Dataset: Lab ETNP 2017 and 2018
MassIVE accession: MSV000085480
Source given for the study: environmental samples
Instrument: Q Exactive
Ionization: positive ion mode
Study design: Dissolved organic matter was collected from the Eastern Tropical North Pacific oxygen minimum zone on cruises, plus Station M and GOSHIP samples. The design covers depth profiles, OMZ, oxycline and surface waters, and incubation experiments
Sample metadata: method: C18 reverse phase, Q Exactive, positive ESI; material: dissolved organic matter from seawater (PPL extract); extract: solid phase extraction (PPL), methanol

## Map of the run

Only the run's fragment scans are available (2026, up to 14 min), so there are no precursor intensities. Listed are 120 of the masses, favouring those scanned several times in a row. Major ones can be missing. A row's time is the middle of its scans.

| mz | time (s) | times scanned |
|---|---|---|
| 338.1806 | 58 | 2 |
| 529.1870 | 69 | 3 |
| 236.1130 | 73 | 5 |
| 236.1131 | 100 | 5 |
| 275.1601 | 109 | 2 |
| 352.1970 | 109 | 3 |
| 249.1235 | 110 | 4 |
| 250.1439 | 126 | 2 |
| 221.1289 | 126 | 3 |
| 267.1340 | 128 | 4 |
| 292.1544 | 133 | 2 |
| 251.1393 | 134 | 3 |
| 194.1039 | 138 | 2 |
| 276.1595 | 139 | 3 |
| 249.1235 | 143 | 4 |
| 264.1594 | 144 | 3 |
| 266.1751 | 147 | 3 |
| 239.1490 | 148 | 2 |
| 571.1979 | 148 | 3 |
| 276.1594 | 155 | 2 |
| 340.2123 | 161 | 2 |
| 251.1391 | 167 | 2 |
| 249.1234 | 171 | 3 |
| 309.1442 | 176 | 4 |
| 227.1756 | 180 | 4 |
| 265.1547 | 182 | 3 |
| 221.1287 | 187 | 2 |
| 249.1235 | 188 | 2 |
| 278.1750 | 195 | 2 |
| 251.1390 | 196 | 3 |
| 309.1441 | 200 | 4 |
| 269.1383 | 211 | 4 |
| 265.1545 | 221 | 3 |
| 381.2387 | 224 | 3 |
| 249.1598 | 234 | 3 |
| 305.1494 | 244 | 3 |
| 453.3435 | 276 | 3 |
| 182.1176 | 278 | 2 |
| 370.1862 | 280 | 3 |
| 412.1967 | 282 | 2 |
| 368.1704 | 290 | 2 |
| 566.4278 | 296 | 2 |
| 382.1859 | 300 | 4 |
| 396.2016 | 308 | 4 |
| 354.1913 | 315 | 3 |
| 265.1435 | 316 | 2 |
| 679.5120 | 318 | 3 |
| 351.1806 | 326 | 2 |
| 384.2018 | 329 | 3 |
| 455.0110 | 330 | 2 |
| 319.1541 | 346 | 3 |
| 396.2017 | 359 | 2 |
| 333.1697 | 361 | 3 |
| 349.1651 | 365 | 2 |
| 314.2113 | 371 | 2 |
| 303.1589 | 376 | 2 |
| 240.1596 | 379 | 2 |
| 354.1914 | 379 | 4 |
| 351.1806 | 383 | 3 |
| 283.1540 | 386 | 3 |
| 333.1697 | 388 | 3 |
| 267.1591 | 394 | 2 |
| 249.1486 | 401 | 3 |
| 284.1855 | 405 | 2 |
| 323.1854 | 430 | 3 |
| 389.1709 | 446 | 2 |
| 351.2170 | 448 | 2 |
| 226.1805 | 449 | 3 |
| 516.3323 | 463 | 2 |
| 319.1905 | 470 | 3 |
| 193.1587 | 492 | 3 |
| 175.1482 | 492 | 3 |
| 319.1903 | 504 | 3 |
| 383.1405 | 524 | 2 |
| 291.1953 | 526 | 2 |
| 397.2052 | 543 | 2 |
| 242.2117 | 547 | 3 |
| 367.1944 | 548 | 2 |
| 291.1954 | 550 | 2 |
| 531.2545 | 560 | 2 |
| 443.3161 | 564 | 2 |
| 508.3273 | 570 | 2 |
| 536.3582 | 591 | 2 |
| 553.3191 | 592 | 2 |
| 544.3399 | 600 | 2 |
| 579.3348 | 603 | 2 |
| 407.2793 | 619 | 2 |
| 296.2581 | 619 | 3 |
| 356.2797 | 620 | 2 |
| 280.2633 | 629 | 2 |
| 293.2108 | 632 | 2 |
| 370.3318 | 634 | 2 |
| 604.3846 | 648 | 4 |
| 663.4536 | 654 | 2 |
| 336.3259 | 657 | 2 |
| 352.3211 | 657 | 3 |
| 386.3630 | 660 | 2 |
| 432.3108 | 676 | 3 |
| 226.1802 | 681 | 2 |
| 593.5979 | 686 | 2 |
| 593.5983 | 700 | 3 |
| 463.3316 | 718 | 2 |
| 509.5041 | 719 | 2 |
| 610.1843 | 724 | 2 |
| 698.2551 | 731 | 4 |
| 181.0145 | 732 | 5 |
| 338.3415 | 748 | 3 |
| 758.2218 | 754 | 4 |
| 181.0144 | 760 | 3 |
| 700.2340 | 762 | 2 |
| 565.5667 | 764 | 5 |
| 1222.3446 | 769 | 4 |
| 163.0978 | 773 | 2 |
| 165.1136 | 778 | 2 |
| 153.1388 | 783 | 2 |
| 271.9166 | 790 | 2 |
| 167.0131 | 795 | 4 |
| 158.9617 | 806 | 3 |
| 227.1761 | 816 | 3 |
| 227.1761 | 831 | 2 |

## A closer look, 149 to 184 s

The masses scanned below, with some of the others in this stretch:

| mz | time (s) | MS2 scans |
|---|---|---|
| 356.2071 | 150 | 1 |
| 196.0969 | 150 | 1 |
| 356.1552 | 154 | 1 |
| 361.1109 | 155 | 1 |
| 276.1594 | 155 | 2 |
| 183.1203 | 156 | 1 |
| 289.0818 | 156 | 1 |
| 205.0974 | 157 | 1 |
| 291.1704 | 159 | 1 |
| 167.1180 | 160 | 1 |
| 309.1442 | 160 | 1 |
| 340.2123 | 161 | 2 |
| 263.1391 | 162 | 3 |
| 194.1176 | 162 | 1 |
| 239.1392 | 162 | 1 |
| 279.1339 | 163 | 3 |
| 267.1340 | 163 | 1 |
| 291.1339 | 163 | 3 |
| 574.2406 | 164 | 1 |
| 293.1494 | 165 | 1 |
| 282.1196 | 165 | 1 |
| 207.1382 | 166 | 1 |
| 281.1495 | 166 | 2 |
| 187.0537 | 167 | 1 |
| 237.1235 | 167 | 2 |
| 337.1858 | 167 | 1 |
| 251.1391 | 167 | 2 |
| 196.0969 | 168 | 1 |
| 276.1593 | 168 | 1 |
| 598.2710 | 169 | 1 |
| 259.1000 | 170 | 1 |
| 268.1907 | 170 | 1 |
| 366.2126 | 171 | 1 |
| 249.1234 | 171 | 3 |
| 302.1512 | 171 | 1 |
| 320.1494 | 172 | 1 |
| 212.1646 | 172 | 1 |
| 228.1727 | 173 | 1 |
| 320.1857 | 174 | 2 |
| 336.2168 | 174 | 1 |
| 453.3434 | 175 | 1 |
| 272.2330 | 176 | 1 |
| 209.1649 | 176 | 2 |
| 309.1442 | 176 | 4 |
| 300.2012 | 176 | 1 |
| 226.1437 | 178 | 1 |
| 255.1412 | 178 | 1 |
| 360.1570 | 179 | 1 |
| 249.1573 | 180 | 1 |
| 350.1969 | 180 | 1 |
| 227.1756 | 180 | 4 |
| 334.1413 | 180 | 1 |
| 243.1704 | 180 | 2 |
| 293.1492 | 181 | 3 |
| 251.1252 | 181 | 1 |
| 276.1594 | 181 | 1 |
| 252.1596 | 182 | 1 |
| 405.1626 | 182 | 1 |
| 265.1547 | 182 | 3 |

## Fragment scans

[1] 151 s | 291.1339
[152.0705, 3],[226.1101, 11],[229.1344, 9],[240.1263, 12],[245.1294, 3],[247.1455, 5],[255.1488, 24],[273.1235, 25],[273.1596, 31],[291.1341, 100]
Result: Best ion formula, uncertain: C15H19N2O4+.

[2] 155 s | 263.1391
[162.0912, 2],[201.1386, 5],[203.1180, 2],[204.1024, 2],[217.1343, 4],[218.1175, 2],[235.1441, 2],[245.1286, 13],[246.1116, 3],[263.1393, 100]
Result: Ion formula C14H19N2O3+; adduct and structure open. This ion alone may not settle the call. (p = 0.97).
Peak formulas, by exact mass: m/z 162.0912 C10H12NO+ (C4H7NO2 lost); m/z 201.1386 C13H17N2+ (CH2O3 lost); m/z 203.1180 C12H15N2O+ (C2H4O2 lost); m/z 204.1024 C12H14NO2+ (C2H5NO lost); m/z 217.1343 C13H17N2O+ (CH2O2 lost); m/z 218.1175 C13H16NO2+ (CH3NO lost); m/z 235.1441 C13H19N2O2+ (CO lost); m/z 245.1286 C14H17N2O2+ (H2O lost); m/z 246.1116 C14H16NO3+ (NH3 lost); m/z 263.1393 C14H19N2O3+ (precursor)

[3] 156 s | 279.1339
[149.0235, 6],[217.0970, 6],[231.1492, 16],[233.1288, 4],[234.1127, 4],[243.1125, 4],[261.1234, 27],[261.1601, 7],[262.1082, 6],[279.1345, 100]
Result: Ion C14H19N2O4+, likely [M+H]+ of C14H18N2O4; structure open. (p = 0.81).
Peak formulas, by exact mass: m/z 149.0235 C8H5O3+ (C6H14N2O lost); m/z 217.0970 C12H13N2O2+ (C2H6O2 lost); m/z 233.1288 C13H17N2O2+ (CH2O2 lost); m/z 234.1127 C13H16NO3+ (CH3NO lost); m/z 243.1125 C14H15N2O2+ (2 H2O lost); m/z 261.1234 C14H17N2O3+ (H2O lost); m/z 262.1082 C14H16NO4+ (NH3 lost); m/z 279.1345 C14H19N2O4+ (precursor)

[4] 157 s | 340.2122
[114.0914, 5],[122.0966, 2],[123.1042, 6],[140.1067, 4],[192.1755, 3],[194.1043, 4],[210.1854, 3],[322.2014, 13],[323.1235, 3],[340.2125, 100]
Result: Best ion formula, uncertain: C18H30NO5+. (p = 0.63).
Peak formulas, by exact mass: m/z 114.0914 C6H12NO+; m/z 122.0966 C8H12N+; m/z 140.1067 C8H14NO+; m/z 192.1755 C13H22N+ (C5H8O5 lost); m/z 210.1854 C13H24NO+ (C5H6O4 lost); m/z 322.2014 C18H28NO4+ (H2O lost); m/z 340.2125 C18H30NO5+ (precursor)

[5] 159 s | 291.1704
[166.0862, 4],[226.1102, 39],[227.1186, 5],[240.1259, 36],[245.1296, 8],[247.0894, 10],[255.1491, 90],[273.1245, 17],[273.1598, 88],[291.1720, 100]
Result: Ion formula C16H23N2O3+; adduct and structure open. (p = 0.99).
Peak formulas, by exact mass: m/z 166.0862 C9H12NO2+ (C7H11NO lost); m/z 226.1102 C14H14N2O+•; m/z 227.1186 C14H15N2O+; m/z 240.1259 C15H16N2O+•; m/z 255.1491 C16H19N2O+ (2 H2O lost); m/z 273.1598 C16H21N2O2+ (H2O lost); m/z 291.1720 C16H23N2O3+ (precursor)

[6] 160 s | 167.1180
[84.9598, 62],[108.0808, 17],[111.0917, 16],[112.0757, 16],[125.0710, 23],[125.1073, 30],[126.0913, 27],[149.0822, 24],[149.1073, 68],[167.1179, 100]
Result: Ion formula C9H15N2O+; adduct and structure open. (p = 0.95).
Peak formulas, by exact mass: m/z 108.0808 C7H10N+ (C2H5NO lost); m/z 111.0917 C6H11N2+ (C3H4O lost); m/z 112.0757 C6H10NO+ (C3H5N lost); m/z 125.0710 C6H9N2O+ (C3H6 lost); m/z 125.1073 C7H13N2+ (C2H2O lost); m/z 126.0913 C7H12NO+ (C2H3N lost); m/z 149.1073 C9H13N2+ (H2O lost); m/z 167.1179 C9H15N2O+ (precursor)

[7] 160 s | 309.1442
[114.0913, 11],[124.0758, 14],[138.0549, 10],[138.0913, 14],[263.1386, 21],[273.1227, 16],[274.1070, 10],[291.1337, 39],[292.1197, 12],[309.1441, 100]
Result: Ion formula C15H21N2O5+; adduct and structure open. (p = 0.97).
Peak formulas, by exact mass: m/z 114.0913 C6H12NO+ (C9H9NO4 lost); m/z 124.0758 C7H10NO+ (C8H11NO4 lost); m/z 138.0549 C7H8NO2+ (C8H13NO3 lost); m/z 138.0913 C8H12NO+ (C7H9NO4 lost); m/z 263.1386 C14H19N2O3+ (CH2O2 lost); m/z 273.1227 C15H17N2O3+ (2 H2O lost); m/z 274.1070 C15H16NO4+ (H2O + NH3 lost); m/z 291.1337 C15H19N2O4+ (H2O lost); m/z 309.1441 C15H21N2O5+ (precursor)

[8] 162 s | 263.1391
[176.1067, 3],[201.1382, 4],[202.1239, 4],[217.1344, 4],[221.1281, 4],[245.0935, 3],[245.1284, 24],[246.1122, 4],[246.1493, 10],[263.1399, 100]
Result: Ion formula C14H19N2O3+; adduct and structure open. (p = 0.99).
Peak formulas, by exact mass: m/z 176.1067 C11H14NO+ (C3H5NO2 lost); m/z 201.1382 C13H17N2+ (CH2O3 lost); m/z 217.1344 C13H17N2O+ (CH2O2 lost); m/z 221.1281 C12H17N2O2+ (C2H2O lost); m/z 245.1284 C14H17N2O2+ (H2O lost); m/z 246.1122 C14H16NO3+ (NH3 lost); m/z 263.1399 C14H19N2O3+ (precursor)

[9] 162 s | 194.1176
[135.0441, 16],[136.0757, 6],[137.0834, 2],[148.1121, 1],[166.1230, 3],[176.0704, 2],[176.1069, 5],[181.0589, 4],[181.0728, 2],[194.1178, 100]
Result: Ion formula C11H16NO2+; adduct and structure open. (p = 0.98).
Peak formulas, by exact mass: m/z 135.0441 C8H7O2+ (C3H9N lost); m/z 136.0757 C8H10NO+ (C3H6O lost); m/z 137.0834 C8H11NO+•; m/z 148.1121 C10H14N+ (CH2O2 lost); m/z 166.1230 C10H16NO+ (CO lost); m/z 176.1069 C11H14NO+ (H2O lost); m/z 194.1178 C11H16NO2+ (precursor)

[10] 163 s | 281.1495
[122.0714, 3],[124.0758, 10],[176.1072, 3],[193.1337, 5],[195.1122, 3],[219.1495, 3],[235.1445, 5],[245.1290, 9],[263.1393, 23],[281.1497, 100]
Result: Ion formula C14H21N2O4+; adduct and structure open. (p = 0.96).
Peak formulas, by exact mass: m/z 124.0758 C7H10NO+ (C7H11NO3 lost); m/z 176.1072 C11H14NO+ (C3H7NO3 lost); m/z 193.1337 C11H17N2O+ (C3H4O3 lost); m/z 195.1122 C10H15N2O2+ (C4H6O2 lost); m/z 219.1495 C13H19N2O+ (CH2O3 lost); m/z 235.1445 C13H19N2O2+ (CH2O2 lost); m/z 245.1290 C14H17N2O2+ (2 H2O lost); m/z 263.1393 C14H19N2O3+ (H2O lost); m/z 281.1497 C14H21N2O4+ (precursor)

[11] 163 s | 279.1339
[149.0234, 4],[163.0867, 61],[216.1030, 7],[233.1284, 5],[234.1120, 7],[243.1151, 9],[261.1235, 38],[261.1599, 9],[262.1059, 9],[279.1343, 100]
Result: Ion formula C14H19N2O4+; adduct and structure open. (p = 0.91).
Peak formulas, by exact mass: m/z 149.0234 C8H5O3+ (C6H14N2O lost); m/z 163.0867 C9H11N2O+ (C5H8O3 lost); m/z 233.1284 C13H17N2O2+ (CH2O2 lost); m/z 234.1120 C13H16NO3+ (CH3NO lost); m/z 261.1235 C14H17N2O3+ (H2O lost); m/z 279.1343 C14H19N2O4+ (precursor)

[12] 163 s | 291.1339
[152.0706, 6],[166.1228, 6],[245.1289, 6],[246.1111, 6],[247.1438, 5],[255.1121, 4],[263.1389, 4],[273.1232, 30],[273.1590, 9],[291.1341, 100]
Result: Ion formula C15H19N2O4+; adduct and structure open. (p = 0.99).
Peak formulas, by exact mass: m/z 152.0706 C8H10NO2+ (C7H9NO2 lost); m/z 166.1228 C10H16NO+ (C5H3NO3 lost); m/z 245.1289 C14H17N2O2+ (CH2O2 lost); m/z 247.1438 C14H19N2O2+ (CO2 lost); m/z 255.1121 C15H15N2O2+ (2 H2O lost); m/z 263.1389 C14H19N2O3+ (CO lost); m/z 273.1232 C15H17N2O3+ (H2O lost); m/z 291.1341 C15H19N2O4+ (precursor)

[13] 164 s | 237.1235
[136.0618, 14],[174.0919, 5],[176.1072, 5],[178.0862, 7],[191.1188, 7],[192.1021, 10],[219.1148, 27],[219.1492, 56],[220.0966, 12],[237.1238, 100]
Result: Ion formula C12H17N2O3+; adduct and structure open.

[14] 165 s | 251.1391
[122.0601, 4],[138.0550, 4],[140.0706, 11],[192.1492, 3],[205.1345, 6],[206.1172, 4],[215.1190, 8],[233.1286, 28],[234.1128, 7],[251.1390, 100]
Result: Ion C13H19N2O3+, likely [M+H]+ of C13H18N2O3; structure open. (p = 0.70).
Peak formulas, by exact mass: m/z 122.0601 C7H8NO+ (C6H11NO2 lost); m/z 138.0550 C7H8NO2+ (C6H11NO lost); m/z 140.0706 C7H10NO2+ (C6H9NO lost); m/z 205.1345 C12H17N2O+ (CH2O2 lost); m/z 206.1172 C12H16NO2+ (CH3NO lost); m/z 233.1286 C13H17N2O2+ (H2O lost); m/z 234.1128 C13H16NO3+ (NH3 lost); m/z 251.1390 C13H19N2O3+ (precursor)

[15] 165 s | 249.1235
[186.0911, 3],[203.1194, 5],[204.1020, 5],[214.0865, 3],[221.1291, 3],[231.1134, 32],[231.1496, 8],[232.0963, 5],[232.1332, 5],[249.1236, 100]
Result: Ion formula C13H17N2O3+; adduct and structure open. (p = 1.00).
Peak formulas, by exact mass: m/z 186.0911 C12H12NO+ (CH5NO2 lost); m/z 204.1020 C12H14NO2+ (CH3NO lost); m/z 214.0865 C13H12NO2+ (H2O + NH3 lost); m/z 221.1291 C12H17N2O2+ (CO lost); m/z 231.1134 C13H15N2O2+ (H2O lost); m/z 232.0963 C13H14NO3+ (NH3 lost); m/z 249.1236 C13H17N2O3+ (precursor)

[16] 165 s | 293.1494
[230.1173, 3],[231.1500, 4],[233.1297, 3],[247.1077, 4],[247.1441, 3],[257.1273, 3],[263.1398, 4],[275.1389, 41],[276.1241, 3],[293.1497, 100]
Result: Ion formula C15H21N2O4+; adduct and structure open. (p = 1.00).
Peak formulas, by exact mass: m/z 230.1173 C14H16NO2+ (CH5NO2 lost); m/z 231.1500 C14H19N2O+ (CH2O3 lost); m/z 247.1077 C13H15N2O3+ (C2H6O lost); m/z 247.1441 C14H19N2O2+ (CH2O2 lost); m/z 263.1398 C14H19N2O3+ (CH2O lost); m/z 275.1389 C15H19N2O3+ (H2O lost); m/z 293.1497 C15H21N2O4+ (precursor)

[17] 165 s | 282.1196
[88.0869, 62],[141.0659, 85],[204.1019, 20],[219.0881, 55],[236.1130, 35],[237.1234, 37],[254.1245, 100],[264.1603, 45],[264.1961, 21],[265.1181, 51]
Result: Ion C11H16N5O4+, likely [M+H]+ of C11H15N5O4; structure open. (p = 0.79).
Peak formulas, by exact mass: m/z 88.0869 C3H10N3+ (C8H6N2O4 lost); m/z 141.0659 C6H9N2O2+ (C5H7N3O2 lost); m/z 219.0881 C10H11N4O2+ (CH5NO2 lost); m/z 254.1245 C10H16N5O3+ (CO lost)

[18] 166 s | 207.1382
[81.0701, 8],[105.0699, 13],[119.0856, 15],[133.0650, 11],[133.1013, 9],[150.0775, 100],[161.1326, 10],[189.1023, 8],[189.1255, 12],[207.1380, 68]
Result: Ion formula C13H19O2+; adduct and structure open.

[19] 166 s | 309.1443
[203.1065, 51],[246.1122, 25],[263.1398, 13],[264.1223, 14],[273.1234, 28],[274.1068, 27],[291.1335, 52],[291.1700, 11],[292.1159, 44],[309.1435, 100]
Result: Ion C15H21N2O5+, likely [M+H]+ of C15H20N2O5; structure open. (p = 0.71).
Peak formulas, by exact mass: m/z 203.1065 C13H15O2+ (C2H6N2O3 lost); m/z 246.1122 C14H16NO3+ (CH5NO2 lost); m/z 263.1398 C14H19N2O3+ (CH2O2 lost); m/z 264.1223 C14H18NO4+ (CH3NO lost); m/z 273.1234 C15H17N2O3+ (2 H2O lost); m/z 274.1068 C15H16NO4+ (H2O + NH3 lost); m/z 291.1335 C15H19N2O4+ (H2O lost); m/z 309.1435 C15H21N2O5+ (precursor)

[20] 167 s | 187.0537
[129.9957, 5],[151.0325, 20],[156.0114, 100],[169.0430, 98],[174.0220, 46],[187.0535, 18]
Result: Ion C7H11N2O2S+, likely [M+H]+ of C7H10N2O2S; structure open. (p = 0.99). Likely class: Azoles.
Peak formulas, by exact mass: m/z 129.9957 C4H4NO2S+ (C3H7N lost); m/z 151.0325 C7H7N2S+ (2 H2O lost); m/z 156.0114 C6H6NO2S+ (CH5N lost); m/z 169.0430 C7H9N2OS+ (H2O lost); m/z 187.0535 C7H11N2O2S+ (precursor)
Structure candidates for C7H10N2O2S [M+H]+, most likely first: 2-(1-hydroxyethyl)-N-methyl-1,3-thiazole-4-carboxamide, CNC(=O)c1csc(C(C)O)n1 47%; none of these 53%

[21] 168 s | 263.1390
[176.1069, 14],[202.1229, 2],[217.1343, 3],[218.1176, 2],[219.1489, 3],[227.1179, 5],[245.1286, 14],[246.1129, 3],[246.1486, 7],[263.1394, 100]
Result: Ion formula C14H19N2O3+; adduct and structure open. (p = 0.99).
Peak formulas, by exact mass: m/z 176.1069 C11H14NO+ (C3H5NO2 lost); m/z 202.1229 C13H16NO+ (CH3NO2 lost); m/z 217.1343 C13H17N2O+ (CH2O2 lost); m/z 218.1176 C13H16NO2+ (CH3NO lost); m/z 219.1489 C13H19N2O+ (CO2 lost); m/z 227.1179 C14H15N2O+ (2 H2O lost); m/z 245.1286 C14H17N2O2+ (H2O lost); m/z 246.1129 C14H16NO3+ (NH3 lost); m/z 263.1394 C14H19N2O3+ (precursor)

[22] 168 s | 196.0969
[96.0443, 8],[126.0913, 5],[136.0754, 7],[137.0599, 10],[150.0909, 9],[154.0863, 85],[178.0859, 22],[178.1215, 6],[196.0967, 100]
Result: Ion formula C10H14NO3+; adduct and structure open. (p = 1.00).
Peak formulas, by exact mass: m/z 96.0443 C5H6NO+ (C5H8O2 lost); m/z 126.0913 C7H12NO+ (C3H2O2 lost); m/z 136.0754 C8H10NO+ (C2H4O2 lost); m/z 137.0599 C8H9O2+ (C2H5NO lost); m/z 150.0909 C9H12NO+ (CH2O2 lost); m/z 154.0863 C8H12NO2+ (C2H2O lost); m/z 178.0859 C10H12NO2+ (H2O lost); m/z 196.0967 C10H14NO3+ (precursor)

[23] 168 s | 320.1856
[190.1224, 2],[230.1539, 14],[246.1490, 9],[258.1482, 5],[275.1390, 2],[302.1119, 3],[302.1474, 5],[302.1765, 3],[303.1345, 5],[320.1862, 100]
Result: Ion formula C18H26NO4+; adduct and structure open. (p = 0.99).
Peak formulas, by exact mass: m/z 190.1224 C12H16NO+ (C6H10O3 lost); m/z 230.1539 C15H20NO+ (C3H6O3 lost); m/z 246.1490 C15H20NO2+ (C3H6O2 lost); m/z 258.1482 C16H20NO2+ (C2H6O2 lost); m/z 320.1862 C18H26NO4+ (precursor)

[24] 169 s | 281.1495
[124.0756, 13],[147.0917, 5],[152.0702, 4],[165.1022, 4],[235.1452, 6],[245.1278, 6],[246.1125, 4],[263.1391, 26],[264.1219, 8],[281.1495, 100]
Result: Ion formula C14H21N2O4+; adduct and structure open. (p = 0.95).
Peak formulas, by exact mass: m/z 124.0756 C7H10NO+ (C7H11NO3 lost); m/z 147.0917 C9H11N2+ (C5H10O4 lost); m/z 152.0702 C8H10NO2+ (C6H11NO2 lost); m/z 165.1022 C9H13N2O+ (C5H8O3 lost); m/z 245.1278 C14H17N2O2+ (2 H2O lost); m/z 246.1125 C14H16NO3+ (H2O + NH3 lost); m/z 263.1391 C14H19N2O3+ (H2O lost); m/z 281.1495 C14H21N2O4+ (precursor)

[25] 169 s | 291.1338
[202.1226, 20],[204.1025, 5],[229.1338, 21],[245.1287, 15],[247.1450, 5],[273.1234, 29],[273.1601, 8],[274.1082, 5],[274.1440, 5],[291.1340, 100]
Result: Ion formula C15H19N2O4+; adduct and structure open. (p = 0.99).
Peak formulas, by exact mass: m/z 202.1226 C13H16NO+ (C2H3NO3 lost); m/z 204.1025 C12H14NO2+ (C3H5NO2 lost); m/z 229.1338 C14H17N2O+ (CH2O3 lost); m/z 245.1287 C14H17N2O2+ (CH2O2 lost); m/z 247.1450 C14H19N2O2+ (CO2 lost); m/z 273.1234 C15H17N2O3+ (H2O lost); m/z 274.1082 C15H16NO4+ (NH3 lost); m/z 291.1340 C15H19N2O4+ (precursor)

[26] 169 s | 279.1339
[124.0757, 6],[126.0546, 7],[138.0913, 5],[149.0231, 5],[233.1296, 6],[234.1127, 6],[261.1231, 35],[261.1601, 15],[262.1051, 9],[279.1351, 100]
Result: Best ion formula, uncertain: C14H19N2O4+. (p = 0.90).
Peak formulas, by exact mass: m/z 124.0757 C7H10NO+ (C7H9NO3 lost); m/z 126.0546 C6H8NO2+ (C8H11NO2 lost); m/z 138.0913 C8H12NO+ (C6H7NO3 lost); m/z 149.0231 C8H5O3+ (C6H14N2O lost); m/z 234.1127 C13H16NO3+ (CH3NO lost); m/z 261.1231 C14H17N2O3+ (H2O lost); m/z 279.1351 C14H19N2O4+ (precursor)

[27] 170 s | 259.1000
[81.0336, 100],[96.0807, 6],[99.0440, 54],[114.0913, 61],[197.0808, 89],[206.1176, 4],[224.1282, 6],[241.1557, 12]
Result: By mass alone: 99.0440 C5H7O2+, 81.0336 C5H5O+. No confident formula. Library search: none.

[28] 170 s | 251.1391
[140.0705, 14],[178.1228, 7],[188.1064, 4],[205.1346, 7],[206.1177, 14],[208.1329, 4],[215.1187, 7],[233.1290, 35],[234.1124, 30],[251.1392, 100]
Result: Ion formula C13H19N2O3+; adduct and structure open. (p = 1.00).
Peak formulas, by exact mass: m/z 140.0705 C7H10NO2+ (C6H9NO lost); m/z 178.1228 C11H16NO+ (C2H3NO2 lost); m/z 188.1064 C12H14NO+ (CH5NO2 lost); m/z 206.1177 C12H16NO2+ (CH3NO lost); m/z 208.1329 C12H18NO2+ (HNCO lost); m/z 215.1187 C13H15N2O+ (2 H2O lost); m/z 233.1290 C13H17N2O2+ (H2O lost); m/z 234.1124 C13H16NO3+ (NH3 lost); m/z 251.1392 C13H19N2O3+ (precursor)

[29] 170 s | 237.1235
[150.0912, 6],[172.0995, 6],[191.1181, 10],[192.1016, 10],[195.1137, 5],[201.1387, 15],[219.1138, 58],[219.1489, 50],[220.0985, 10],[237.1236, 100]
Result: Ion formula C12H17N2O3+; adduct and structure open. (p = 0.99).
Peak formulas, by exact mass: m/z 150.0912 C9H12NO+ (C3H5NO2 lost); m/z 191.1181 C11H15N2O+ (CH2O2 lost); m/z 192.1016 C11H14NO2+ (CH3NO lost); m/z 195.1137 C10H15N2O2+ (C2H2O lost); m/z 219.1138 C12H15N2O2+ (H2O lost); m/z 237.1236 C12H17N2O3+ (precursor)

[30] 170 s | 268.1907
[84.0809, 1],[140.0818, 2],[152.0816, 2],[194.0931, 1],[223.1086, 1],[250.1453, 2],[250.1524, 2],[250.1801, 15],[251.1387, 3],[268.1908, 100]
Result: Ion formula C15H26NO3+; adduct and structure open. (p = 0.92).
Peak formulas, by exact mass: m/z 84.0809 C5H10N+ (C10H16O3 lost); m/z 250.1801 C15H24NO2+ (H2O lost); m/z 268.1908 C15H26NO3+ (precursor)

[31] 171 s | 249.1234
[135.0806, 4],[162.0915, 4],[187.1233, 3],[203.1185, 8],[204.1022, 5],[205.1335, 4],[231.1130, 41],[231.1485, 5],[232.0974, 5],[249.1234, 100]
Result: Ion formula C13H17N2O3+; adduct and structure open. (p = 1.00).
Peak formulas, by exact mass: m/z 135.0806 C9H11O+ (C4H6N2O2 lost); m/z 162.0915 C10H12NO+ (C3H5NO2 lost); m/z 187.1233 C12H15N2+ (CH2O3 lost); m/z 203.1185 C12H15N2O+ (CH2O2 lost); m/z 204.1022 C12H14NO2+ (CH3NO lost); m/z 205.1335 C12H17N2O+ (CO2 lost); m/z 231.1130 C13H15N2O2+ (H2O lost); m/z 232.0974 C13H14NO3+ (NH3 lost); m/z 249.1234 C13H17N2O3+ (precursor)

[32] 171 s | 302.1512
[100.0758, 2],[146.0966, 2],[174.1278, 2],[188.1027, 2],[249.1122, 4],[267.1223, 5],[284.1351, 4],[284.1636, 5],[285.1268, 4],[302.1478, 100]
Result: By mass alone: 174.1278 C12H16N+, 146.0966 C10H12N+, 100.0758 C5H10NO+. No confident formula. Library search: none.

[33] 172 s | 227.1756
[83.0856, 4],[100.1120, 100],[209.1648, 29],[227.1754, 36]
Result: Ion formula C12H23N2O2+; adduct and structure open. (p = 1.00).
Peak formulas, by exact mass: m/z 83.0856 C6H11+ (C6H12N2O2 lost); m/z 100.1120 C6H14N+ (C6H9NO2 lost); m/z 209.1648 C12H21N2O+ (H2O lost); m/z 227.1754 C12H23N2O2+ (precursor)

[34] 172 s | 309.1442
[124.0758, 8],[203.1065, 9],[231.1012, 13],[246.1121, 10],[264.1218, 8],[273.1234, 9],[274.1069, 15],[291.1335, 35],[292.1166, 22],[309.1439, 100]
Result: Ion formula C15H21N2O5+; adduct and structure open. (p = 1.00).
Peak formulas, by exact mass: m/z 124.0758 C7H10NO+ (C8H11NO4 lost); m/z 203.1065 C13H15O2+ (C2H6N2O3 lost); m/z 231.1012 C14H15O3+ (CH6N2O2 lost); m/z 246.1121 C14H16NO3+ (CH5NO2 lost); m/z 273.1234 C15H17N2O3+ (2 H2O lost); m/z 274.1069 C15H16NO4+ (H2O + NH3 lost); m/z 291.1335 C15H19N2O4+ (H2O lost); m/z 309.1439 C15H21N2O5+ (precursor)

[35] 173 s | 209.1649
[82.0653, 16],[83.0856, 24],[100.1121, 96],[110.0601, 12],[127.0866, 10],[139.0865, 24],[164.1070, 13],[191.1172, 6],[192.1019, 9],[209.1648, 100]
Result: Ion formula C12H21N2O+; adduct and structure open. (p = 0.96).
Peak formulas, by exact mass: m/z 82.0653 C5H8N+ (C7H13NO lost); m/z 83.0856 C6H11+ (C6H10N2O lost); m/z 100.1121 C6H14N+ (C6H7NO lost); m/z 110.0601 C6H8NO+ (C6H13N lost); m/z 127.0866 C6H11N2O+ (C6H10 lost); m/z 139.0865 C7H11N2O+ (C5H10 lost); m/z 164.1070 C10H14NO+ (C2H7N lost); m/z 209.1648 C12H21N2O+ (precursor)

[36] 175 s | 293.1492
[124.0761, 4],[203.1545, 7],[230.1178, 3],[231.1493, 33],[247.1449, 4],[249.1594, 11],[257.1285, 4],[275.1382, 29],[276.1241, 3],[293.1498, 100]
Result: Ion C15H21N2O4+, likely [M+H]+ of C15H20N2O4; structure open. (p = 0.82).
Peak formulas, by exact mass: m/z 124.0761 C7H10NO+ (C8H11NO3 lost); m/z 203.1545 C13H19N2+ (C2H2O4 lost); m/z 230.1178 C14H16NO2+ (CH5NO2 lost); m/z 231.1493 C14H19N2O+ (CH2O3 lost); m/z 247.1449 C14H19N2O2+ (CH2O2 lost); m/z 249.1594 C14H21N2O2+ (CO2 lost); m/z 257.1285 C15H17N2O2+ (2 H2O lost); m/z 275.1382 C15H19N2O3+ (H2O lost); m/z 293.1498 C15H21N2O4+ (precursor)

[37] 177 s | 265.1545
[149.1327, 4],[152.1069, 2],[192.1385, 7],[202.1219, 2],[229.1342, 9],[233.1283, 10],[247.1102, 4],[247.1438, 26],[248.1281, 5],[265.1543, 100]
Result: Ion formula C14H21N2O3+; adduct and structure open. (p = 0.99).
Peak formulas, by exact mass: m/z 149.1327 C11H17+ (C3H4N2O3 lost); m/z 152.1069 C9H14NO+ (C5H7NO2 lost); m/z 192.1385 C12H18NO+ (C2H3NO2 lost); m/z 202.1219 C13H16NO+ (CH5NO2 lost); m/z 229.1342 C14H17N2O+ (2 H2O lost); m/z 233.1283 C13H17N2O2+ (CH4O lost); m/z 247.1438 C14H19N2O2+ (H2O lost); m/z 248.1281 C14H18NO3+ (NH3 lost); m/z 265.1543 C14H21N2O3+ (precursor)

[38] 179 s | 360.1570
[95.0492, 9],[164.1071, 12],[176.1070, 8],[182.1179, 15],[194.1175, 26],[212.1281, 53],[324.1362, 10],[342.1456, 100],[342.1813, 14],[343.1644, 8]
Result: Losses from the precursor: H2O to 342.1456, 2 H2O to 324.1362. By mass alone: 164.1071 C10H14NO+, 95.0492 C6H7O+. Ranked ion formulas (unconfirmed): C16H27NO6P+, score 0.33; C21H23NNaO3+, score 0.12. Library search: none.

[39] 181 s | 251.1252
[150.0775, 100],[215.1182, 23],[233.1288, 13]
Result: By mass alone: 150.0775 C6H8N5+. Ranked ion formulas (unconfirmed): C10H15N6O2+, score 0.20. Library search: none.

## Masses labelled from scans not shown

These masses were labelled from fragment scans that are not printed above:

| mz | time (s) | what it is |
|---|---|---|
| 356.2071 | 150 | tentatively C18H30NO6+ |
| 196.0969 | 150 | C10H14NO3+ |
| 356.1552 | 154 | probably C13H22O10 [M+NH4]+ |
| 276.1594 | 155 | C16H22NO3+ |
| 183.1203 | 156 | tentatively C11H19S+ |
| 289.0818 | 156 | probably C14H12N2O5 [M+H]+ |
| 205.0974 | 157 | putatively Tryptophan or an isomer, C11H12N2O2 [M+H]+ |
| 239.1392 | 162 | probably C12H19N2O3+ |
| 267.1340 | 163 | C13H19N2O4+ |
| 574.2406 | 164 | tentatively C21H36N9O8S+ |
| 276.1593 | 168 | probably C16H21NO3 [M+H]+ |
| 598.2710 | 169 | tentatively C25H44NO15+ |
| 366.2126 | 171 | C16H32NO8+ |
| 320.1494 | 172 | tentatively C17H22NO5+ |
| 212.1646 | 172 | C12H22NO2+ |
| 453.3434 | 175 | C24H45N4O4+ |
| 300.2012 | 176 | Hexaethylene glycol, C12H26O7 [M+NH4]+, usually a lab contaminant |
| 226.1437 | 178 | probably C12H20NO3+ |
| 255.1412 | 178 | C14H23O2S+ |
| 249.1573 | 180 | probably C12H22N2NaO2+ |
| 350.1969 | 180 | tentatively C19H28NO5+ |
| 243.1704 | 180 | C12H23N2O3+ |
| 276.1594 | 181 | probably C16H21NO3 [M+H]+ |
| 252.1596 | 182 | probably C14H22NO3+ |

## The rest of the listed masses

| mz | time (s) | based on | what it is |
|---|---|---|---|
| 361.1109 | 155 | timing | probably [M+Na]+ of the molecule that gives 356.1552 (C13H22O10) |
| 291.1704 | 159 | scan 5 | C16H23N2O3+ |
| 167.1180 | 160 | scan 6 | C9H15N2O+ |
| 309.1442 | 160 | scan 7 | C15H21N2O5+ |
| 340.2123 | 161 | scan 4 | tentatively C18H30NO5+ |
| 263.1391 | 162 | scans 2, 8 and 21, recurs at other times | probably C14H19N2O3+ (perhaps background, or a peak's tail) |
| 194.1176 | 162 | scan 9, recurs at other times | C11H16NO2+ (perhaps background, or a peak's tail) |
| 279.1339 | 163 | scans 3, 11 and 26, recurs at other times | probably C14H18N2O4 [M+H]+ (perhaps background, or a peak's tail) |
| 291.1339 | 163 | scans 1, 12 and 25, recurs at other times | tentatively C15H19N2O4+ (perhaps background, or a peak's tail) |
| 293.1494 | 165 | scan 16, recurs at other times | C15H21N2O4+ (perhaps background, or a peak's tail) |
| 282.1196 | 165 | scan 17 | probably C11H15N5O4 [M+H]+ |
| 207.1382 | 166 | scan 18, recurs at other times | probably C13H19O2+ (perhaps background, or a peak's tail) |
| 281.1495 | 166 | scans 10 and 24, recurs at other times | C14H21N2O4+ (perhaps background, or a peak's tail) |
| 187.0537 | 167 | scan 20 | probably C7H10N2O2S [M+H]+ |
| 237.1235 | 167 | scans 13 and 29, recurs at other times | probably C12H17N2O3+ (perhaps background, or a peak's tail) |
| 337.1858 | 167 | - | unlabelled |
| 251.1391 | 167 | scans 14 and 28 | probably C13H18N2O3 [M+H]+ |
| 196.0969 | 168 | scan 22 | C10H14NO3+ |
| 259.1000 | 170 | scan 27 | unlabelled |
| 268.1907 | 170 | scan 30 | C15H26NO3+ |
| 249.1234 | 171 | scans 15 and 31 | C13H17N2O3+ |
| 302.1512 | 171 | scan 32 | unlabelled |
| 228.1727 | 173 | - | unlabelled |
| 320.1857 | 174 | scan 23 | C18H26NO4+ |
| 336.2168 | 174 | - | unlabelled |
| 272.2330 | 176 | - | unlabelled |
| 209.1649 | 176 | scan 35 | C12H21N2O+ |
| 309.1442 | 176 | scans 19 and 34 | probably C15H20N2O5 [M+H]+ |
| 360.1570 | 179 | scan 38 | unlabelled |
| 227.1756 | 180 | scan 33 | C12H23N2O2+ |
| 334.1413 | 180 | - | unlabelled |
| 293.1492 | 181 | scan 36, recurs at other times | probably C15H20N2O4 [M+H]+ (perhaps background, or a peak's tail) |
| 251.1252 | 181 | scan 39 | unlabelled |
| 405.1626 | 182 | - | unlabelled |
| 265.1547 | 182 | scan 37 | C14H21N2O3+ |

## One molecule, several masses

- At 154 s, 2 masses probably come from one molecule, C13H22O10: 356.1552 [M+NH4]+ and 361.1109 [M+Na]+.